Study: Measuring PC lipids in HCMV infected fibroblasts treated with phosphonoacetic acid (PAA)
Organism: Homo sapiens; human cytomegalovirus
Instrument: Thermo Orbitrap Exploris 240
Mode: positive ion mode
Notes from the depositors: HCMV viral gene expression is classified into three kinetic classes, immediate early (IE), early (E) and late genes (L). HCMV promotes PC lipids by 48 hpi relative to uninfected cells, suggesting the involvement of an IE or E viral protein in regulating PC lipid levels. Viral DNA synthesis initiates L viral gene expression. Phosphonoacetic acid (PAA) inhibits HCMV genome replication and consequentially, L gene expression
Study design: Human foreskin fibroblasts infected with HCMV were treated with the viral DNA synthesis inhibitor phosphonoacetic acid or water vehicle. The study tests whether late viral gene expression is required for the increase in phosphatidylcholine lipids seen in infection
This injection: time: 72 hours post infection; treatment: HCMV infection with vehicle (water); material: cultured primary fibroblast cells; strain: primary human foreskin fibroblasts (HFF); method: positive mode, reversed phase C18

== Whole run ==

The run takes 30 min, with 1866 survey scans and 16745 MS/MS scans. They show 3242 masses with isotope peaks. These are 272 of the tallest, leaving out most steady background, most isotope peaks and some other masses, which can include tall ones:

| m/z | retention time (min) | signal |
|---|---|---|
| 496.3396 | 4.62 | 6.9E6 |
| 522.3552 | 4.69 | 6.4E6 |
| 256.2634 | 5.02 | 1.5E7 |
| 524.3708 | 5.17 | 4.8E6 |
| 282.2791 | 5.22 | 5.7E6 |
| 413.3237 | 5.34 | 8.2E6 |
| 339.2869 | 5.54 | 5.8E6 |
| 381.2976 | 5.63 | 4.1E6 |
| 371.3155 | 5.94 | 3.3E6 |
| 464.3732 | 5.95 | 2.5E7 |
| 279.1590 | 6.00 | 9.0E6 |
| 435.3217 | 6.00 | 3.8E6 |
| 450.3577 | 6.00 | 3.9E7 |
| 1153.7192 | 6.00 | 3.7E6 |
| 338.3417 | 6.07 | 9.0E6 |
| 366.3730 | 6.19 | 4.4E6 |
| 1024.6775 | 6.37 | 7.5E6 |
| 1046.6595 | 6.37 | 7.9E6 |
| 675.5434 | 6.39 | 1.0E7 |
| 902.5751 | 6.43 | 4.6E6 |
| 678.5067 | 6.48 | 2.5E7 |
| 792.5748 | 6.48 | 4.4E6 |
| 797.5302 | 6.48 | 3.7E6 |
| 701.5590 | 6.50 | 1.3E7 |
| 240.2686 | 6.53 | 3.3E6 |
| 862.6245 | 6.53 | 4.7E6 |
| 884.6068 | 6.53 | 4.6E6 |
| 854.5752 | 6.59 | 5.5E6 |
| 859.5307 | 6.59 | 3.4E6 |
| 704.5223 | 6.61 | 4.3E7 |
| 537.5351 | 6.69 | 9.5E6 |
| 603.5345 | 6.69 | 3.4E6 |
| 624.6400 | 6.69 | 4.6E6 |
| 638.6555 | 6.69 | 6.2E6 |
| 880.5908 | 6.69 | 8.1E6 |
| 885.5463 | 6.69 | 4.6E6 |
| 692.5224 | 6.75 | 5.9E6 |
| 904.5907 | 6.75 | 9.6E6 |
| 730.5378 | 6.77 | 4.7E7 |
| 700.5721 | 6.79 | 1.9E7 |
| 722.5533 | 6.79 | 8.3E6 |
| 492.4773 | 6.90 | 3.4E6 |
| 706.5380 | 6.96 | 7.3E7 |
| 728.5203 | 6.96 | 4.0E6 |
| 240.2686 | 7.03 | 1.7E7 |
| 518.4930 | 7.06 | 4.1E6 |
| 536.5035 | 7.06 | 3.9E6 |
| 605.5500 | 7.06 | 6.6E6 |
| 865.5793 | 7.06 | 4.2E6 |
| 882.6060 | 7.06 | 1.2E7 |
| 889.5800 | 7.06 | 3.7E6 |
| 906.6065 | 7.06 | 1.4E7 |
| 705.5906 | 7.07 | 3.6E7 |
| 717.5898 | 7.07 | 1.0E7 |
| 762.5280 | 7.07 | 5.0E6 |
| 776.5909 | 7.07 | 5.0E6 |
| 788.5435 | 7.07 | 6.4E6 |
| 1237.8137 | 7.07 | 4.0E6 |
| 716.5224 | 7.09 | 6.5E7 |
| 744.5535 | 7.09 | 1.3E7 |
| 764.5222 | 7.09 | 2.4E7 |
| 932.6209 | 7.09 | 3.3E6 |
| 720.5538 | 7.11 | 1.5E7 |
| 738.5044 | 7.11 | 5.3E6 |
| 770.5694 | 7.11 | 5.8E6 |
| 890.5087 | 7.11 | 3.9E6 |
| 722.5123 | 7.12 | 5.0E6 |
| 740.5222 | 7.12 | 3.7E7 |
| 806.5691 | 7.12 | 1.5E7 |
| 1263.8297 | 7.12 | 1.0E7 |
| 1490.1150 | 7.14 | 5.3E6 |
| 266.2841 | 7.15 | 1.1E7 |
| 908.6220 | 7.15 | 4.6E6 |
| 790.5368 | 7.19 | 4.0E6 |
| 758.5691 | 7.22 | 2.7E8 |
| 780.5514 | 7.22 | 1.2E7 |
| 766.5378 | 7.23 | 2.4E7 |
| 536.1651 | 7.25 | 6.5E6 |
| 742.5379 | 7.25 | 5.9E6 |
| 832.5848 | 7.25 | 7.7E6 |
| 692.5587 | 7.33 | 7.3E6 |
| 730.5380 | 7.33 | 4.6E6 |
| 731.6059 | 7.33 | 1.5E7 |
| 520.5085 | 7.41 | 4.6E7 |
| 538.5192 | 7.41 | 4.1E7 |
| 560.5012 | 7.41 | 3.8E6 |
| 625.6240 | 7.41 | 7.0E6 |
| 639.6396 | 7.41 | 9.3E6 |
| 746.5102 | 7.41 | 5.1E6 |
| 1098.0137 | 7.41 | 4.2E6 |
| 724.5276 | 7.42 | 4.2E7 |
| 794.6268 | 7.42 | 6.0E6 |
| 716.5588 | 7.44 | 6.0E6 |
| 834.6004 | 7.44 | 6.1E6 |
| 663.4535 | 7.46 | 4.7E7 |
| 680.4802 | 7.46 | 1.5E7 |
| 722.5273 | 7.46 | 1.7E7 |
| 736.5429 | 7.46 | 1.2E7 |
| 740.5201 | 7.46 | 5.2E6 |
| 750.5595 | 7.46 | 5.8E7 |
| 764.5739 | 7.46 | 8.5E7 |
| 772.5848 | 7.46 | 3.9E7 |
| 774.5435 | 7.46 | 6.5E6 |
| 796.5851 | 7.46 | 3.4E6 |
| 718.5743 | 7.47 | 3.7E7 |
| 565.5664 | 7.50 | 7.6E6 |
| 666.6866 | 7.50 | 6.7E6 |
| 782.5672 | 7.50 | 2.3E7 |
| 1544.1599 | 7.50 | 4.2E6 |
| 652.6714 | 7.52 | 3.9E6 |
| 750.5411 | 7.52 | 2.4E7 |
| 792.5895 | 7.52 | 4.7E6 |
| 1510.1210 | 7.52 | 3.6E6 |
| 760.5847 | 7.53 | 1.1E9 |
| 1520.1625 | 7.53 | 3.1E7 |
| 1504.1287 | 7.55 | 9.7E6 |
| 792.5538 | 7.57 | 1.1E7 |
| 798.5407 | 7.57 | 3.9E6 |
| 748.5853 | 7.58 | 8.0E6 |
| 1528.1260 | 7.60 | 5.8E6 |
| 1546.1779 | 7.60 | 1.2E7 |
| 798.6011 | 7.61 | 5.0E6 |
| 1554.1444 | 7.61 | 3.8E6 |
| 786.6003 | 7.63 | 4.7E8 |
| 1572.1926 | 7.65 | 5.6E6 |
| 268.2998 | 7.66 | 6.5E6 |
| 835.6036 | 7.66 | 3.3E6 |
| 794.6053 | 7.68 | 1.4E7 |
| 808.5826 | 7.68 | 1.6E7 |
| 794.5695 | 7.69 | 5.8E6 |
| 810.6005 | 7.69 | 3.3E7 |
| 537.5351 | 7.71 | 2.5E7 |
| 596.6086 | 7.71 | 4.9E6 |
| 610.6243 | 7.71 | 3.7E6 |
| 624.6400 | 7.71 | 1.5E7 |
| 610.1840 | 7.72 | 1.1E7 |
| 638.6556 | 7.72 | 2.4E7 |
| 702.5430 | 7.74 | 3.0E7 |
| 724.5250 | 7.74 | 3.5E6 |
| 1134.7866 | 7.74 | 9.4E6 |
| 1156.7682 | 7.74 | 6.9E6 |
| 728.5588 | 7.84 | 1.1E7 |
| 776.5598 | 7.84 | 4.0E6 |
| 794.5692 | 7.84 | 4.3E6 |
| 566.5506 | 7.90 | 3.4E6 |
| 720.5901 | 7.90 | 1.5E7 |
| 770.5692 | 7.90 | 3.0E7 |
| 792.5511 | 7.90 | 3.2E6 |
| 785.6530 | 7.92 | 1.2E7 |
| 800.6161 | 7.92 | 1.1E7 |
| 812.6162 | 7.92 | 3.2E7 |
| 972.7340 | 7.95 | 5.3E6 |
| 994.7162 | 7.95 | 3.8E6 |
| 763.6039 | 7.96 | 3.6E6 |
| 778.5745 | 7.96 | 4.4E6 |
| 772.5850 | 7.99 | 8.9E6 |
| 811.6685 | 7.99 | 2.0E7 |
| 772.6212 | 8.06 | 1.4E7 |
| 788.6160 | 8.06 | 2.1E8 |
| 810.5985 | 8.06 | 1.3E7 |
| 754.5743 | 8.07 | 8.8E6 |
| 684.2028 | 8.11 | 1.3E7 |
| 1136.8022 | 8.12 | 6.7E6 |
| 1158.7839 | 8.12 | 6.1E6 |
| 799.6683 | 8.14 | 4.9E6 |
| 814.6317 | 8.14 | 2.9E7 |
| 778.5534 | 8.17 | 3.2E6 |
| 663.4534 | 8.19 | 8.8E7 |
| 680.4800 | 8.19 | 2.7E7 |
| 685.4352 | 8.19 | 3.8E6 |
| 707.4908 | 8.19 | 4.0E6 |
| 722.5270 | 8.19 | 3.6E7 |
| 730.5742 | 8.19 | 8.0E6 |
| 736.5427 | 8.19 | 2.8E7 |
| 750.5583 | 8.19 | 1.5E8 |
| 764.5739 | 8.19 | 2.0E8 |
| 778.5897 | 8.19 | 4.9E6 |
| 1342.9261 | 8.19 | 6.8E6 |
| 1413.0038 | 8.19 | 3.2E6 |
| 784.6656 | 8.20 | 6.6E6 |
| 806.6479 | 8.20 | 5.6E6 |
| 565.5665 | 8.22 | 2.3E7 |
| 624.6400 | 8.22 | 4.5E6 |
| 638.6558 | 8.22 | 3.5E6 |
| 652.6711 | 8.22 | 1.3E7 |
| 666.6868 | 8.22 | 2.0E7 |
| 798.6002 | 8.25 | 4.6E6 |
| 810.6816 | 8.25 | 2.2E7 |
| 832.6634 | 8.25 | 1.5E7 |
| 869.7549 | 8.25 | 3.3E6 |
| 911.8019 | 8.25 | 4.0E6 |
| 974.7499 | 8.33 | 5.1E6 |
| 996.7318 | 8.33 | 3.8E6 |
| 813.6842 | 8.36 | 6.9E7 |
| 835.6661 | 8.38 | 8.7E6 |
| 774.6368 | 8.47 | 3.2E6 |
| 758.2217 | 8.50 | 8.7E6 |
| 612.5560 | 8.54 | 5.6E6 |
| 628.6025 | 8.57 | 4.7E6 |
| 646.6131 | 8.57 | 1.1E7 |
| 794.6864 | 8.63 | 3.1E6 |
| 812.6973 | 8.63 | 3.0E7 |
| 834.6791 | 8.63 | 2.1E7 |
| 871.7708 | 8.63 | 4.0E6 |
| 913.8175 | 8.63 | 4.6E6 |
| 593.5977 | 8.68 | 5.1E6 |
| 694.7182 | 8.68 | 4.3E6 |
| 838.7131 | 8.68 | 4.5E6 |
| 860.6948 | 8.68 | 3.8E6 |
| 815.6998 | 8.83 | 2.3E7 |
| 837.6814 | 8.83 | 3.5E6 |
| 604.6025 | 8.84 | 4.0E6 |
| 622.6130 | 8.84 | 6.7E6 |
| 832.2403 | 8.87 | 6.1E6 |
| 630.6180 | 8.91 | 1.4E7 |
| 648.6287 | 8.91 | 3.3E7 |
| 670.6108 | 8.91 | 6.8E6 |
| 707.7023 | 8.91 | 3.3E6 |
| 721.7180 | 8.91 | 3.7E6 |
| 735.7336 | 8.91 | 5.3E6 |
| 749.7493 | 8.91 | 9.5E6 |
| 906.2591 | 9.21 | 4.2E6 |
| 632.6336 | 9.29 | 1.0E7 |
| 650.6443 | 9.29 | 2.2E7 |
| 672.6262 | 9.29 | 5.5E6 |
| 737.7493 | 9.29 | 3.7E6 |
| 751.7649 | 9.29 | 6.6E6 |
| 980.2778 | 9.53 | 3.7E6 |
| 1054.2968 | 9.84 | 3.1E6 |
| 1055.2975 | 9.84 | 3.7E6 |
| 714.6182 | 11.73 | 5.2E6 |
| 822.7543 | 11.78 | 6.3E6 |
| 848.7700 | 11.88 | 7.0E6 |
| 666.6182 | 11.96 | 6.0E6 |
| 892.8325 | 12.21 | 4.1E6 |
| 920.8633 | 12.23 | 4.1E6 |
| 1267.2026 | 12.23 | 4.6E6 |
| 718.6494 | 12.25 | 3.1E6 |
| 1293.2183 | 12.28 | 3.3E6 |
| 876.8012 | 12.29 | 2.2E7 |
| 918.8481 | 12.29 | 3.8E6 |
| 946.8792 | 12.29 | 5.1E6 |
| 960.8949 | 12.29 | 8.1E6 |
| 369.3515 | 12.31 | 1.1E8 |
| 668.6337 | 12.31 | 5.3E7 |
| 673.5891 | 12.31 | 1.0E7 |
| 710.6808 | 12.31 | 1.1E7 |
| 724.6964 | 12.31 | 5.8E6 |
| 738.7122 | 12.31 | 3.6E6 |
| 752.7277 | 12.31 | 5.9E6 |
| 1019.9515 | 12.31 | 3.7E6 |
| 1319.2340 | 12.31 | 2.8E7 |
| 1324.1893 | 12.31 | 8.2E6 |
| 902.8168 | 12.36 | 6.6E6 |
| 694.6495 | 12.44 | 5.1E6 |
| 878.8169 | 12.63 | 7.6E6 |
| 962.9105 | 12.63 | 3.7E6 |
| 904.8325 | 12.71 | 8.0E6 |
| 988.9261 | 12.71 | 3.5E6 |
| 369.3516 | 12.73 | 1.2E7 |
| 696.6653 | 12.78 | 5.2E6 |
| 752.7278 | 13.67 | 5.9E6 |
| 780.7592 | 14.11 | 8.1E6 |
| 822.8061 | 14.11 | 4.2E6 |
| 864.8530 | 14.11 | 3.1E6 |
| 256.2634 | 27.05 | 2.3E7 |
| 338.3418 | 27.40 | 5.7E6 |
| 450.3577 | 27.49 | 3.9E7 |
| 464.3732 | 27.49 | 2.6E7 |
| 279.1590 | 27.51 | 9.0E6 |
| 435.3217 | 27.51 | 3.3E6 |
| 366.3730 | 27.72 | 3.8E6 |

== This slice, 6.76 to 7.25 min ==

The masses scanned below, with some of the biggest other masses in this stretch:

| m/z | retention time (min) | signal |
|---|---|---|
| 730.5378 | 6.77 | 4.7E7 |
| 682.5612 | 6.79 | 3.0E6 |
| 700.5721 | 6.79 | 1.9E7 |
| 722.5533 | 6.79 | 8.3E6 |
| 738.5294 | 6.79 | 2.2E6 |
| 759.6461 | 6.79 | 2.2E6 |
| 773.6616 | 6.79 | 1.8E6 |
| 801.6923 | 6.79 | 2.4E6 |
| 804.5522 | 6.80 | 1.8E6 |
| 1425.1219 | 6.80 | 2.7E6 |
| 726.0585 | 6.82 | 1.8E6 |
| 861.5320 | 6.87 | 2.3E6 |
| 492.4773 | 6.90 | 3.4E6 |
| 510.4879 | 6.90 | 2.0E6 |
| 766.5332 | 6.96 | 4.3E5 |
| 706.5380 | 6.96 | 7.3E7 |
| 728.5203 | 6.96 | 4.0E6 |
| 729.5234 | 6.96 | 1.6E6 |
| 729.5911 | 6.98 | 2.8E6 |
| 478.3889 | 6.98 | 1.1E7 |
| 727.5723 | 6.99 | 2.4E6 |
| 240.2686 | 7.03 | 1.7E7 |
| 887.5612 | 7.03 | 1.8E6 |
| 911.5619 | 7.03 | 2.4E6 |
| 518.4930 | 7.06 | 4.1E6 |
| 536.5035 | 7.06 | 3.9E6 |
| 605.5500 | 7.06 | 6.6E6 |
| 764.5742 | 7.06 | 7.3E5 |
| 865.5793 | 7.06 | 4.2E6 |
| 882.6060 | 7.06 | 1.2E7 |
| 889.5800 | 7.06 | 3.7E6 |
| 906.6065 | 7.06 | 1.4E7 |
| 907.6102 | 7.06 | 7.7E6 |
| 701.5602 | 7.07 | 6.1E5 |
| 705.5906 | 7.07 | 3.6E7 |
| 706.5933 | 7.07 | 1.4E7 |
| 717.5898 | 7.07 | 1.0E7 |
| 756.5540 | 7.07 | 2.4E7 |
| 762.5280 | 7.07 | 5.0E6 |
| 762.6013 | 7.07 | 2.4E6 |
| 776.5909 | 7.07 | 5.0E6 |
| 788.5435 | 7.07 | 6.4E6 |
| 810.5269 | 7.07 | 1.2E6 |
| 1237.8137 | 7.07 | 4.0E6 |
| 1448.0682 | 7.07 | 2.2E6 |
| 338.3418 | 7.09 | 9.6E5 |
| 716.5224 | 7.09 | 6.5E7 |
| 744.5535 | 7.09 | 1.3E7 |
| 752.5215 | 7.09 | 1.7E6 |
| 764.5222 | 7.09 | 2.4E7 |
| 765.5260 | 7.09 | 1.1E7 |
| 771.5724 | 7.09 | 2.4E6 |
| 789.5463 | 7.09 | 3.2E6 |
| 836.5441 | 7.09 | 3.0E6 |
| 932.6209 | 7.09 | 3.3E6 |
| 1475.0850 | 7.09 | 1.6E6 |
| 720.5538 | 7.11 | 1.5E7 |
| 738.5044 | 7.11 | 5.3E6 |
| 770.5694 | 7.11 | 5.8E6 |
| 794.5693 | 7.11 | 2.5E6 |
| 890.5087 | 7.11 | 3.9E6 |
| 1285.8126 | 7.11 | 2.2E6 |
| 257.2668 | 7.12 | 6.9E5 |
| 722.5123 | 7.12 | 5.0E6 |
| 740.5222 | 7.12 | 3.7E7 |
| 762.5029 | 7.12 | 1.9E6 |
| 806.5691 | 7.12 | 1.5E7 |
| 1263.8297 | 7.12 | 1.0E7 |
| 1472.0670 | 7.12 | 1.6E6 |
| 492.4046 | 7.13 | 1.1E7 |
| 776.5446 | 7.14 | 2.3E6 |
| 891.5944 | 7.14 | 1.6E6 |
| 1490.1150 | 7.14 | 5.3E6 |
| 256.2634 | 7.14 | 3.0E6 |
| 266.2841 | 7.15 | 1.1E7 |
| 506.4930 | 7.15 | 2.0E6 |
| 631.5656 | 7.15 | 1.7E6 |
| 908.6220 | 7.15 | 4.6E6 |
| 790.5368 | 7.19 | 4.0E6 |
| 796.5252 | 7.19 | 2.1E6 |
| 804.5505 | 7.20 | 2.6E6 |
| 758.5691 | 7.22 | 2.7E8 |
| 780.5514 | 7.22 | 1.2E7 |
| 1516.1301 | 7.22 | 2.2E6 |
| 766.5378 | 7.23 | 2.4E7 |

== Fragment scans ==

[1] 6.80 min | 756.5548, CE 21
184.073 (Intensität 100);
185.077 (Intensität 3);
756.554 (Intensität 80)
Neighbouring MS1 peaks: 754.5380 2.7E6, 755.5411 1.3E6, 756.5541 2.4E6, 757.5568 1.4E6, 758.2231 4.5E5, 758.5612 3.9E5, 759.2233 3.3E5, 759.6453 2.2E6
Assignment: Likely formula C42H78NO8P ([M+H]+, ion C42H79NO8P+). Estimated probability 0.95. Class: Glycerophospholipids.
Fragment ions:
184.073 = C5H15NO4P+
756.554 = precursor

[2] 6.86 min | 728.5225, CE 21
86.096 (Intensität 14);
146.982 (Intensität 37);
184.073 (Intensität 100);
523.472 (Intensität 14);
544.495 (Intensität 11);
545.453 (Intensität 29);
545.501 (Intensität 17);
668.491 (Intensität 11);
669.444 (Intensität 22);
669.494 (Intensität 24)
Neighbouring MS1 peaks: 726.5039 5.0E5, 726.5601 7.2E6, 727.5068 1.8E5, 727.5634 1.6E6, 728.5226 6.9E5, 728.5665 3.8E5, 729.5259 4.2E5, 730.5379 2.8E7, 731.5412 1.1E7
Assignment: Tentative composition C38H76NNaO8P+. Estimated probability 0.81. Class: Glycerophospholipids. A better scan would help confirm this.
Fragment ions:
86.096 = C5H12N+
146.982 = C2H5NaO4P+
523.472 = C33H63O4+
545.453 = C33H62NaO4+

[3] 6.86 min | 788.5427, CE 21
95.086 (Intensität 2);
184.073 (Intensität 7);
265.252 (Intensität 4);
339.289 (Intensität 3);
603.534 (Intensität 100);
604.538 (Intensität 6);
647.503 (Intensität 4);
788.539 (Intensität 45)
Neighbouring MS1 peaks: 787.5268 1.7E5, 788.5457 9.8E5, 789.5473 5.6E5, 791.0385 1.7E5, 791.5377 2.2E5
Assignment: Level 3: PS 36:2 | C42H78NO10P | [M+H]+.
Fragment ions:
265.252 = C18H33O+
603.534 = C39H71O4+
788.539 = precursor

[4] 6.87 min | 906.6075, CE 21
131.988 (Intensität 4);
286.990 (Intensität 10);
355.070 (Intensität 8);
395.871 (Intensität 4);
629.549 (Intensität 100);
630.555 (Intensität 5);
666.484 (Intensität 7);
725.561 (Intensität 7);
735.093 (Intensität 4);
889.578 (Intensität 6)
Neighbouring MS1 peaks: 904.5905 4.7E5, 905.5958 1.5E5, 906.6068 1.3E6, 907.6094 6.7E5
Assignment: phosphatidylinositol; PI 38:3; C47H85O13P; [M+NH4]+. Sum composition; the individual chains are not resolved.
Fragment ions:
629.549 = C41H73O4+
666.484 = C38H69NO6P+
725.561 = C46H78O4P+
889.578 = C47H86O13P+ loss of NH3

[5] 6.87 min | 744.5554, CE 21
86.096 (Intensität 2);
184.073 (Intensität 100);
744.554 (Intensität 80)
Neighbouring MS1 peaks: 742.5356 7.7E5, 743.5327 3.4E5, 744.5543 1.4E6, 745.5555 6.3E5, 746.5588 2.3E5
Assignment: Likely formula C41H78NO8P ([M+H]+, ion C41H79NO8P+). Estimated probability 1.00. Class: Glycerophospholipids.
Fragment ions:
184.073 = C5H15NO4P+
744.554 = precursor

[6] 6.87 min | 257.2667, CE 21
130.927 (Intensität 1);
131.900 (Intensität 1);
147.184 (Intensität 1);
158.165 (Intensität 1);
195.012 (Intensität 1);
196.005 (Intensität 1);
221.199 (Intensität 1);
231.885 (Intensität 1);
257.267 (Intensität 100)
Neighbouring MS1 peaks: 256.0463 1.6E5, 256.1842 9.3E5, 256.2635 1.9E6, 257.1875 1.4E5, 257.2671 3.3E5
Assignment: Tentative composition C16H34NO+. What was isolated is the M+1 isotope of that ion.

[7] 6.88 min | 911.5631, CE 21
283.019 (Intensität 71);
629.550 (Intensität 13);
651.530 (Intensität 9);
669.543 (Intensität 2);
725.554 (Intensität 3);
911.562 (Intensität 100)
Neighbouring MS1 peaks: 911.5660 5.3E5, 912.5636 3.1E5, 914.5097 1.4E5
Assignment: [M+Na]+ of PI 38:3, C47H85O13P. Estimated probability 0.95.
Fragment ions:
283.019 = C6H13NaO9P+
629.550 = C41H73O4+
911.562 = precursor

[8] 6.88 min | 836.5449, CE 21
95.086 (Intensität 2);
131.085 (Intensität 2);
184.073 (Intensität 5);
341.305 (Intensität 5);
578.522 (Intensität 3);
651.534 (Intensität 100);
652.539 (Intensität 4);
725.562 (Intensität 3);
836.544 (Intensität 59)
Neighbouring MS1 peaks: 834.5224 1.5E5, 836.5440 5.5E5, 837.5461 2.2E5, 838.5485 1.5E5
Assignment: [M+H]+ of PS 40:6, C46H78NO10P (rule-based lipid annotation).
Fragment ions:
341.305 = C21H41O3+
836.544 = precursor

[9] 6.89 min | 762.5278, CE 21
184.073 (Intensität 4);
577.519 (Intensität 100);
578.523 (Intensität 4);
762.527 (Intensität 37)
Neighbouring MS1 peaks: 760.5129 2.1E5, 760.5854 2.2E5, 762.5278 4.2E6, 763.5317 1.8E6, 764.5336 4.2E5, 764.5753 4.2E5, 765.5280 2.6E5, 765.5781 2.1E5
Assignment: Level 3: PS 34:1 | C40H76NO10P | [M+H]+.
Fragment ions:
577.519 = C37H69O4+
762.527 = precursor

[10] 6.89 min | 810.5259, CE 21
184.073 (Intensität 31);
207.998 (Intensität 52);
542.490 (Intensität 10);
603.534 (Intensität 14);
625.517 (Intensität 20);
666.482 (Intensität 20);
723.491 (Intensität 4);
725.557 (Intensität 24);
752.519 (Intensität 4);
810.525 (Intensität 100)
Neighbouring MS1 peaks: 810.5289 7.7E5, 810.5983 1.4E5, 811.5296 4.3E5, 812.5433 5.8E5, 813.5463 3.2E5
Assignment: Elutes with scan 3, and the two masses fit one molecule, C42H78NO10P, as [M+H]+ there and [M+Na]+ here. [M+Na]+ of PS 36:2, C42H78NO10P. This ion alone may not settle the call. Estimated probability 0.93.
Fragment ions:
207.998 = C3H8NNaO6P+
542.490 = C34H65NNaO2+
603.534 = C39H71O4+
666.482 = C36H70NNaO6P+
752.519 = C40H76NNaO8P+ loss of C2H2O2
810.525 = precursor

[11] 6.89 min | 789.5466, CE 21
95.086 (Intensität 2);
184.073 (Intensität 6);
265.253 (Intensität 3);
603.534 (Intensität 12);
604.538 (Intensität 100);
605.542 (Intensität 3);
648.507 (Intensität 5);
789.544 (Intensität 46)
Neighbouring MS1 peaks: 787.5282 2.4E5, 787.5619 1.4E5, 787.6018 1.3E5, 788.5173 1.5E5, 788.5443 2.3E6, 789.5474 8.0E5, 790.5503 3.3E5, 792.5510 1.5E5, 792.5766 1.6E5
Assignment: Ion formula C42H79NO10P+; adduct and structure open. What was isolated is the M+1 isotope of that ion.

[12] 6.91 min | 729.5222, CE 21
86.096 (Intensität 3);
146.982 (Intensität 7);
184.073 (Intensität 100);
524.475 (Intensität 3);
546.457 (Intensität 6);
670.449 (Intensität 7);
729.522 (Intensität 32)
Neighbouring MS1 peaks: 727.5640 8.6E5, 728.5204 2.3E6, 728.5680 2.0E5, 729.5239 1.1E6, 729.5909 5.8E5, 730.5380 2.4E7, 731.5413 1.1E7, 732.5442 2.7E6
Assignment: Tentative composition C38H76NNaO8P+. Estimated probability 0.77. Class: Glycerophospholipids. What was isolated is the M+1 isotope of that ion.

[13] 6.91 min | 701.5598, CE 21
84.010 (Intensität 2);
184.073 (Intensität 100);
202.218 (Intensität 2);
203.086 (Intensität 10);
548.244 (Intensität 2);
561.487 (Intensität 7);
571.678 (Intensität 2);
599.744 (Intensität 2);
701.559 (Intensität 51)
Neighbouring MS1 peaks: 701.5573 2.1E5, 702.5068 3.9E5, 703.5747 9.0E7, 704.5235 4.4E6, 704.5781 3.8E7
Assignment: sphingomyelin; SM 34:2;O2; C39H77N2O6P; [M+H]+.
Fragment ions:
184.073 = C5H15NO4P+
203.086 = C16H11+
701.559 = precursor

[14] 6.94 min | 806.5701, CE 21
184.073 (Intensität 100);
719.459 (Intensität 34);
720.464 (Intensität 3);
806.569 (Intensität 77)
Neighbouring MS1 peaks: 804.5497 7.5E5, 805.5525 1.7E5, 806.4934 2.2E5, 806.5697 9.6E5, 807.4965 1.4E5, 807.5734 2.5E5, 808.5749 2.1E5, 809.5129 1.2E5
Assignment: Fragments are those of a phosphatidylcholine. Mass fits PC 38:6, C46H80NO8P, as [M+H]+.
Fragment ions:
184.073 = C5H15NO4P+
806.569 = precursor

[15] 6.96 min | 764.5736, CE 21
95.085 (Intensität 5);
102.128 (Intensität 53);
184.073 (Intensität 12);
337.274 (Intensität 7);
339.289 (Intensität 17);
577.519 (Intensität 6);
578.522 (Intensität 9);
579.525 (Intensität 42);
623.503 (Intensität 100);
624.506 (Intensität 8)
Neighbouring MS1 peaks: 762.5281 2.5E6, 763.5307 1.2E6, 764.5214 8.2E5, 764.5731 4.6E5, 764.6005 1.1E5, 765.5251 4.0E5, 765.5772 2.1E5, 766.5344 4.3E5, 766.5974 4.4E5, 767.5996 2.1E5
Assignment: No confident match or formula. The spectrum may be mixed.

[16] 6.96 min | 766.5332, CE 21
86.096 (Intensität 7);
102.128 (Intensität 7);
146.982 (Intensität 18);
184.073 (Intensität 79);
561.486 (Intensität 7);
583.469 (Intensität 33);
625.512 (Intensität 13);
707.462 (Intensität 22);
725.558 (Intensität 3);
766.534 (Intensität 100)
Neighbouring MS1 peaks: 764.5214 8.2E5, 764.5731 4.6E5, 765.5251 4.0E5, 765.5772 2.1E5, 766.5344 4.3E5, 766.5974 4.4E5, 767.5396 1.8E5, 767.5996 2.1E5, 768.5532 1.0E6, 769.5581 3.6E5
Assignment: Tentative composition C41H78NNaO8P+. Estimated probability 0.88. Class: Glycerophospholipids. This ion alone may not settle the call. The spectrum may be mixed.
Fragment ions:
86.096 = C5H12N+
102.128 = C6H16N+
146.982 = C2H5NaO4P+
561.486 = C34H66NaO4+
707.462 = C38H69NaO8P+ loss of C3H9N
766.534 = precursor

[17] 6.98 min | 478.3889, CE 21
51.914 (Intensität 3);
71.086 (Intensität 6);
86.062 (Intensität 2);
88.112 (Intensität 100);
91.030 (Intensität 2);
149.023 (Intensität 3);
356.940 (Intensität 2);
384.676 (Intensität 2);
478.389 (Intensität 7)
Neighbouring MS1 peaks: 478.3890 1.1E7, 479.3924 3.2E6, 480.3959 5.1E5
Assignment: Tentative composition C29H52NO4+. Estimated probability 0.74.
Fragment ions:
71.086 = C5H11+
88.112 = C5H14N+
478.389 = precursor

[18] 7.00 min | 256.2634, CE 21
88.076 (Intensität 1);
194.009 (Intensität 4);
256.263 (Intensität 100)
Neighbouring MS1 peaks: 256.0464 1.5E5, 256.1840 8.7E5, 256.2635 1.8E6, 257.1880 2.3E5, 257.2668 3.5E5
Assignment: Ion formula C16H34NO+; adduct and structure open. Possibly formed in the source.

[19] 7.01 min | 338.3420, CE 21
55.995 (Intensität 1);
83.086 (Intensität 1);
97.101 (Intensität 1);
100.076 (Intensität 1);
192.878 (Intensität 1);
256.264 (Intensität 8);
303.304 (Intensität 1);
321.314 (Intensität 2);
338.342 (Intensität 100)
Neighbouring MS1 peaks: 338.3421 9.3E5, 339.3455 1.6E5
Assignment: Likely formula C22H43NO ([M+H]+, ion C22H44NO+). Estimated probability 0.75.
Fragment ions:
83.086 = C6H11+
97.101 = C7H13+
100.076 = C5H10NO+
256.264 = C16H34NO+ loss of C6H10
303.304 = C22H39+ loss of H2O + NH3
321.314 = C22H41O+ loss of NH3
338.342 = precursor
Candidates for C22H43NO [M+H]+, with the chance of each:
N-cyclohexylhexadecanamide, CCCCCCCCCCCCCCCC(=O)NC1CCCCC1 (11%)
none of these (89%)

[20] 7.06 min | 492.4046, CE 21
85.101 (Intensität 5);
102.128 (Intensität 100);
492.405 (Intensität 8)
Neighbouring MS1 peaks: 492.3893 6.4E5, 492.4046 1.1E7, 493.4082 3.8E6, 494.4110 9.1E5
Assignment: Tentative composition C30H54NO4+. Estimated probability 0.68.
Fragment ions:
85.101 = C6H13+
102.128 = C6H16N+
492.405 = precursor

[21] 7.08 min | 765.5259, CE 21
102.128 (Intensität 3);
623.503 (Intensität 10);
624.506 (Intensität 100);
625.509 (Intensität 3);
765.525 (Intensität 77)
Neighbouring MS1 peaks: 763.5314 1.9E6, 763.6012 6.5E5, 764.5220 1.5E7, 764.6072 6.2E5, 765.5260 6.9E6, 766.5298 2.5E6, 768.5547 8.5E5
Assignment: Ion formula C43H75NO8P+; adduct and structure open. What was isolated is the M+1 isotope of that ion.

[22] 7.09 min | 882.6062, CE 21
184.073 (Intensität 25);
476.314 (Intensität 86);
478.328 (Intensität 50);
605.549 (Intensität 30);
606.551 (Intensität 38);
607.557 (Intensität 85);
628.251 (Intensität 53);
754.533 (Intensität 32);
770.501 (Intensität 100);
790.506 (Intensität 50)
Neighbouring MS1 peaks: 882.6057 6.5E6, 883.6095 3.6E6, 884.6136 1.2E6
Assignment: Ion formula C45H89NO13P+; adduct and structure open. Estimated probability 0.97. Class: Glycerophospholipids. This ion alone may not settle the call.
Fragment ions:
184.073 = C5H15NO4P+
476.314 = C24H47NO6P+
478.328 = C24H49NO6P+
605.549 = C39H73O4+

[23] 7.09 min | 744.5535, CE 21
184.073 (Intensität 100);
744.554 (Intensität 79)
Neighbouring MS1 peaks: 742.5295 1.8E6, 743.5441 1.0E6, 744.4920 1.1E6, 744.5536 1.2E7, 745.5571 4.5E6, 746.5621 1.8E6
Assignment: Likely formula C41H78NO8P ([M+H]+, ion C41H79NO8P+). Estimated probability 0.89. Class: Glycerophospholipids.
Fragment ions:
184.073 = C5H15NO4P+
744.554 = precursor

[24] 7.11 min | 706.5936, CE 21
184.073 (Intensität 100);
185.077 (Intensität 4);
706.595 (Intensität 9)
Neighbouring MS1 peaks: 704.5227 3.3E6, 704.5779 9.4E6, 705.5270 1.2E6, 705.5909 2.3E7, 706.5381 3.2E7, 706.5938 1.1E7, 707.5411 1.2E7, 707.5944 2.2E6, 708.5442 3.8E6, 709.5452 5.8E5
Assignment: Ion formula C39H82N2O6P+; adduct and structure open. Estimated probability 0.98. Class: Sphingolipids. What was isolated is the M+1 isotope of that ion. The spectrum may be mixed.

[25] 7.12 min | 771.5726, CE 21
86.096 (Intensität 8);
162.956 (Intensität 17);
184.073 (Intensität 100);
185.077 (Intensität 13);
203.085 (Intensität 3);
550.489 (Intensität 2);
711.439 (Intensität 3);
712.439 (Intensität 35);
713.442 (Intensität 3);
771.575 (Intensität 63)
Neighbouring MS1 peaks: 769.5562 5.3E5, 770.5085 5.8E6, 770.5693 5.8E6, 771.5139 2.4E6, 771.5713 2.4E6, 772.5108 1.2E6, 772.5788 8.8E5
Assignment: Tentative composition C43H81NO8P+. The spectrum may be mixed.

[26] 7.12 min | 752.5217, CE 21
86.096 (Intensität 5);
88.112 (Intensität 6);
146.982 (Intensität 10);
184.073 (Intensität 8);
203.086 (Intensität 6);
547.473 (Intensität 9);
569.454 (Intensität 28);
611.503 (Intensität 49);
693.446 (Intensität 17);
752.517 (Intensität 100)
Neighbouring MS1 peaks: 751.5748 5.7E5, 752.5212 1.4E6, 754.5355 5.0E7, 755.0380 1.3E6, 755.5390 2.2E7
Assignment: Tentative composition C40H76NNaO8P+. Estimated probability 0.87. Class: Glycerophospholipids. This ion alone may not settle the call.
Fragment ions:
86.096 = C5H12N+
88.112 = C5H14N+
146.982 = C2H5NaO4P+
203.086 = C16H11+
547.473 = C35H63O4+
693.446 = C37H67NaO8P+ loss of C3H9N
752.517 = precursor

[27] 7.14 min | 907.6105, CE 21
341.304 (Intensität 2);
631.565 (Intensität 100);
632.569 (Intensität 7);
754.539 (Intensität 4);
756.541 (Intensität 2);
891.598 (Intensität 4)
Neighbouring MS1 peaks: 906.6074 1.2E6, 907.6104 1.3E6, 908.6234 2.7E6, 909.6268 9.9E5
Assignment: Likely the lipid PI 38:3 (C47H85O13P, [M+NH4]+). What was isolated is the M+1 isotope of that ion. Estimated probability 0.81.

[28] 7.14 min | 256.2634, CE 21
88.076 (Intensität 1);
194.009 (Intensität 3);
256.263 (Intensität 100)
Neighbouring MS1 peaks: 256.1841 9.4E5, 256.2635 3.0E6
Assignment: Ion formula C16H34NO+; adduct and structure open. Possibly formed in the source.

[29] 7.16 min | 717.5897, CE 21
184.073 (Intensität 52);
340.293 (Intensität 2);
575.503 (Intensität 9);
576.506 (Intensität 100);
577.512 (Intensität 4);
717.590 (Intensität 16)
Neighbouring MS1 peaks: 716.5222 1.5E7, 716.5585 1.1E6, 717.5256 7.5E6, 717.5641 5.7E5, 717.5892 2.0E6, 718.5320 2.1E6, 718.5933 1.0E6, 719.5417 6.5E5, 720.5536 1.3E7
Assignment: Ion formula C40H82N2O6P+; adduct and structure open. The spectrum may be mixed.

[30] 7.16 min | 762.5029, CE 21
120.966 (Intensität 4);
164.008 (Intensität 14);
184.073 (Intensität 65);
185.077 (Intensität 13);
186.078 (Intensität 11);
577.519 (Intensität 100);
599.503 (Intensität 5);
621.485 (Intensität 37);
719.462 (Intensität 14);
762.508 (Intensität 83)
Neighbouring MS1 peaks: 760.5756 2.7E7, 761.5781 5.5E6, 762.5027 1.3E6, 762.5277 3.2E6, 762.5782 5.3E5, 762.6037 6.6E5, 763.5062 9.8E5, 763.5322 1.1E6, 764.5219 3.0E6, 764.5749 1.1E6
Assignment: Tentative composition C41H74NNaO8P+. Estimated probability 0.90. Class: Glycerophospholipids. This ion alone may not settle the call. The spectrum may be mixed.
Fragment ions:
164.008 = C2H8NNaO4P+
577.519 = C37H69O4+
599.503 = C39H67O4+
621.485 = C39H66NaO4+
719.462 = C39H69NaO8P+ loss of C2H5N
762.508 = precursor

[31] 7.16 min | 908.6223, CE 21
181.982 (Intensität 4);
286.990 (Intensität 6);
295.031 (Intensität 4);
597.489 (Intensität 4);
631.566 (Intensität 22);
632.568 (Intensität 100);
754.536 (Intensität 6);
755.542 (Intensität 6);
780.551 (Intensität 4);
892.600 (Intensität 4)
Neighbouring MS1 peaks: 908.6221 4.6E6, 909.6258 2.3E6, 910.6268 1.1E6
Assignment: Tentative composition C47H91NO13P+.

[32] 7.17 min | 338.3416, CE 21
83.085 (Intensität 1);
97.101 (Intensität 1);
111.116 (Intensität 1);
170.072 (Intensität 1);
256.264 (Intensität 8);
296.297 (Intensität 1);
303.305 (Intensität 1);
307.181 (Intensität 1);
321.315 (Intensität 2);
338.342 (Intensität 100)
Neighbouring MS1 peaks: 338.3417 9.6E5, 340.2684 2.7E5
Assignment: Likely formula C22H43NO ([M+H]+, ion C22H44NO+). Estimated probability 0.74.
Fragment ions:
83.085 = C6H11+
97.101 = C7H13+
111.116 = C8H15+
256.264 = C16H34NO+ loss of C6H10
303.305 = C22H39+ loss of H2O + NH3
321.315 = C22H41O+ loss of NH3
338.342 = precursor
Candidates for C22H43NO [M+H]+, with the chance of each:
N-cyclohexylhexadecanamide, CCCCCCCCCCCCCCCC(=O)NC1CCCCC1 (11%)
none of these (89%)

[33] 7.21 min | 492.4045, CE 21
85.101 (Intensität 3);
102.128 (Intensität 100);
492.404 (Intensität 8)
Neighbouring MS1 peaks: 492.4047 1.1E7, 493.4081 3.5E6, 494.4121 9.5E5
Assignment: [M+H]+ of C30H53NO4; best candidate, uncertain: CCCCCCNC(=O)CCC(C)C1CCC2C3C(O)CC4CC(O)CCC4(C)C3CC(O)C12C. Estimated probability 0.51.
Fragment ions:
102.128 = C6H16N+
492.404 = precursor
Candidates for C30H53NO4 [M+H]+, with the chance of each:
CCCCCCNC(=O)CCC(C)C1CCC2C3C(O)CC4CC(O)CCC4(C)C3CC(O)C12C (51%)
CCCCCCNC(=O)CCC(C)C1CCC2C3C(O)C(O)C4CC(O)CCC4(C)C3CCC12C (in silico) (4%)
none of these (45%)

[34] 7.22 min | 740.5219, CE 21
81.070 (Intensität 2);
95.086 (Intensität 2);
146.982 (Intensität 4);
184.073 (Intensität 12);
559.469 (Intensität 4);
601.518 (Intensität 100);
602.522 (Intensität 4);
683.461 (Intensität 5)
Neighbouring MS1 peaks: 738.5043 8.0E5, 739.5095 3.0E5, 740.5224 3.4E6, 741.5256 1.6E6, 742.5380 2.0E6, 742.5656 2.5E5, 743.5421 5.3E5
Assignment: Tentative composition C41H75NO8P+. This spectrum alone may not be enough to confirm it. Estimated probability 0.72.
Fragment ions:
184.073 = C5H15NO4P+
601.518 = C39H69O4+

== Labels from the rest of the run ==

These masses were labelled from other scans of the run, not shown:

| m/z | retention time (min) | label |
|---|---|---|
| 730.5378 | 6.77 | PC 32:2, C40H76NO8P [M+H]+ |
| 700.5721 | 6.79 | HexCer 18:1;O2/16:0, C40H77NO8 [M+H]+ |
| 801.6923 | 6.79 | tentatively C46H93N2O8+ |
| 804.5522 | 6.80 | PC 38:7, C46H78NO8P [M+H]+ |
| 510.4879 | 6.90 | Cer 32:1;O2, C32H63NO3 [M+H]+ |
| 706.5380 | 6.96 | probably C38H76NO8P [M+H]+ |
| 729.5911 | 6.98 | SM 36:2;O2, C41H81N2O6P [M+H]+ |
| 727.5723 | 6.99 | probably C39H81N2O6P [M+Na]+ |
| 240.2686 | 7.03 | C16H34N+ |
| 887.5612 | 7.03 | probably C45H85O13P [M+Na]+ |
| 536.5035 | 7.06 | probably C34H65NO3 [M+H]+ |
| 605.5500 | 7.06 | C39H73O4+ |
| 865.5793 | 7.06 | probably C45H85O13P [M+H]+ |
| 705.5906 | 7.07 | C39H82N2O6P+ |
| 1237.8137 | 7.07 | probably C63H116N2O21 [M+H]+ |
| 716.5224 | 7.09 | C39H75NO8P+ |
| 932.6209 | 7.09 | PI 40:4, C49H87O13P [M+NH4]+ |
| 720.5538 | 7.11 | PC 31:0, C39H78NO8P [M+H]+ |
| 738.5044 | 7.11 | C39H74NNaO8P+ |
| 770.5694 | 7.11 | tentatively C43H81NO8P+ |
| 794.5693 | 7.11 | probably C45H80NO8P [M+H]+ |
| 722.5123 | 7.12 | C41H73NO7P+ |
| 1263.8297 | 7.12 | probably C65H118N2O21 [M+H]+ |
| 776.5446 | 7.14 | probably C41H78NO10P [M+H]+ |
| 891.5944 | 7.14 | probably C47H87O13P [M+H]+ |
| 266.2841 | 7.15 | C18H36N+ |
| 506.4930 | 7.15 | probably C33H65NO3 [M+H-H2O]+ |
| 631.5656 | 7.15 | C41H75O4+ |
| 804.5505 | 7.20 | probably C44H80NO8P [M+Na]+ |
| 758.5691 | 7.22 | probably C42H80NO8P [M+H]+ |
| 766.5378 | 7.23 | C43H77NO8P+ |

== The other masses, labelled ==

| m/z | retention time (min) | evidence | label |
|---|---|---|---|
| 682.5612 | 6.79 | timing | probably [M+H-H2O]+ of the molecule that gives 700.5721 (HexCer 18:1;O2/16:0) |
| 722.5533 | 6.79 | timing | probably [M+Na]+ of the molecule that gives 700.5721 (HexCer 18:1;O2/16:0) |
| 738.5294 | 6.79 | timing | probably [M+K]+ of the molecule that gives 700.5721 (HexCer 18:1;O2/16:0) |
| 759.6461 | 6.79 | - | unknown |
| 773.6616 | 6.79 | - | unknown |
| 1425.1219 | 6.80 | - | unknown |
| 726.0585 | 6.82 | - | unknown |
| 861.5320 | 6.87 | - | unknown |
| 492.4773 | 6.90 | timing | probably [M+H-H2O]+ of the molecule that gives 510.4879 (Cer 32:1;O2) |
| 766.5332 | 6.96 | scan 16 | tentatively C41H78NNaO8P+ (the spectrum may be mixed) |
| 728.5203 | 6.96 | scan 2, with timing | probably [M+Na]+ of the molecule that gives 706.5380 (C38H76NO8P) |
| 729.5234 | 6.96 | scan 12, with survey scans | probably an isotope peak of 728.5203 |
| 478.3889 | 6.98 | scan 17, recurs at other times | tentatively C29H52NO4+ (perhaps background, or a peak's tail) |
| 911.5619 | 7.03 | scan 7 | PI 38:3, C47H85O13P [M+Na]+ |
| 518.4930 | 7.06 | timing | probably [M+H-H2O]+ of the molecule that gives 536.5035 (C34H65NO3) |
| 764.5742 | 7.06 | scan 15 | unknown |
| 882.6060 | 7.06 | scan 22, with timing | probably [M+NH4]+ of the molecule that gives 865.5793 (C45H85O13P) |
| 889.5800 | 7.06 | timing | probably [M+H]+ of the molecule that gives 906.6065 (PI 38:3) |
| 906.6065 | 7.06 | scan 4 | PI 38:3, C47H85O13P [M+NH4]+ |
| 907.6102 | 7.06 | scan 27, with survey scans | probably an isotope peak of 906.6065 |
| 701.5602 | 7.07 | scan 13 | SM 34:2;O2, C39H77N2O6P [M+H]+ |
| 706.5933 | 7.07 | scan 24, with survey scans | probably an isotope peak of 705.5906 |
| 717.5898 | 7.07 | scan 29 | probably C40H82N2O6P+ (the spectrum may be mixed) |
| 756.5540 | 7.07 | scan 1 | probably C42H78NO8P [M+H]+ |
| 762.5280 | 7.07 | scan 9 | PS 34:1, C40H76NO10P [M+H]+ |
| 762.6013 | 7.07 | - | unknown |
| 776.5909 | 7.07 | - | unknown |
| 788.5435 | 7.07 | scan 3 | PS 36:2, C42H78NO10P [M+H]+ |
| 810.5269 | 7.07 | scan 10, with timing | probably [M+Na]+ of the molecule that gives 788.5435 (PS 36:2) |
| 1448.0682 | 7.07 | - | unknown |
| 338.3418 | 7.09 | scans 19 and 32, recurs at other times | probably C22H43NO [M+H]+ (perhaps background, or a peak's tail) |
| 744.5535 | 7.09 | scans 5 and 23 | probably C41H78NO8P [M+H]+ |
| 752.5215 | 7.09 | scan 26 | tentatively C40H76NNaO8P+ |
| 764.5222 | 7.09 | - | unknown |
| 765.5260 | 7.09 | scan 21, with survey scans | probably an isotope peak of 764.5222 |
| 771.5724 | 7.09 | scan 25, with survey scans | probably an isotope peak of 770.5694 |
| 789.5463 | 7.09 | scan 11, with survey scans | probably an isotope peak of 788.5435 |
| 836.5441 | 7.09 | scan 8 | PS 40:6, C46H78NO10P [M+H]+ |
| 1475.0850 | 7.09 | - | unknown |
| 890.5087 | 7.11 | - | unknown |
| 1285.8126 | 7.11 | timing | probably [M+Na]+ of the molecule that gives 1263.8297 (C65H118N2O21) |
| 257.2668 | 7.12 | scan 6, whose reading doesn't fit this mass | unknown |
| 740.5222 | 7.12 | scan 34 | tentatively C41H75NO8P+ |
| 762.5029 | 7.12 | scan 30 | tentatively C41H74NNaO8P+ (the spectrum may be mixed) |
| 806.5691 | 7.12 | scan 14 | PC 38:6, C46H80NO8P [M+H]+ |
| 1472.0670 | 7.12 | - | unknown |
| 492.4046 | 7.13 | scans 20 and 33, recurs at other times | tentatively CCCCCCNC(=O)CCC(C)C1CCC2C3C(O)CC4CC(O)CCC4(C)C3CC(O)C12C, C30H53NO4 [M+H]+ (perhaps background, or a peak's tail) |
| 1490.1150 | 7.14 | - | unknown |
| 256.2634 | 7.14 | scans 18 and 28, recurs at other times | probably C16H34NO+ (perhaps background, or a peak's tail) |
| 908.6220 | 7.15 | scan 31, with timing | probably [M+NH4]+ of the molecule that gives 891.5944 (C47H87O13P) |
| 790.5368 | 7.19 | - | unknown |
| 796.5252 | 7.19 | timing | probably [M+K]+ of the molecule that gives 758.5691 (C42H80NO8P) |
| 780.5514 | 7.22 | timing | probably [M+Na]+ of the molecule that gives 758.5691 (C42H80NO8P) |
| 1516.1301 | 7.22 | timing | probably [2M+H]+ of the molecule that gives 758.5691 (C42H80NO8P) |

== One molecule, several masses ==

- At 6.79 min, 4 masses probably come from one molecule, HexCer 18:1;O2/16:0 (C40H77NO8): 700.5721 [M+H]+, 722.5533 [M+Na]+, 738.5294 [M+K]+ and 682.5612 [M+H-H2O]+.
- At 6.90 min, 2 masses probably come from one molecule, Cer 32:1;O2 (C32H63NO3): 510.4879 [M+H]+ and 492.4773 [M+H-H2O]+.
- At 6.96 min, 2 masses probably come from one molecule, C38H76NO8P: 706.5380 [M+H]+ and 728.5203 [M+Na]+.
- At 7.06 min, 2 masses probably come from one molecule, PI 38:3 (C47H85O13P): 906.6065 [M+NH4]+ and 889.5800 [M+H]+.
- At 7.06 min, 2 masses probably come from one molecule, C45H85O13P: 865.5793 [M+H]+ and 882.6060 [M+NH4]+.
- At 7.06 min, 2 masses probably come from one molecule, C34H65NO3: 536.5035 [M+H]+ and 518.4930 [M+H-H2O]+.
- At 7.07 min, 2 masses probably come from one molecule, PS 36:2 (C42H78NO10P): 788.5435 [M+H]+ and 810.5269 [M+Na]+.
- At 7.12 min, 2 masses probably come from one molecule, C65H118N2O21: 1263.8297 [M+H]+ and 1285.8126 [M+Na]+.
- At 7.14 min, 2 masses probably come from one molecule, C47H87O13P: 891.5944 [M+H]+ and 908.6220 [M+NH4]+.
- At 7.22 min, 4 masses probably come from one molecule, C42H80NO8P: 758.5691 [M+H]+, 780.5514 [M+Na]+, 796.5252 [M+K]+ and 1516.1301 [2M+H]+.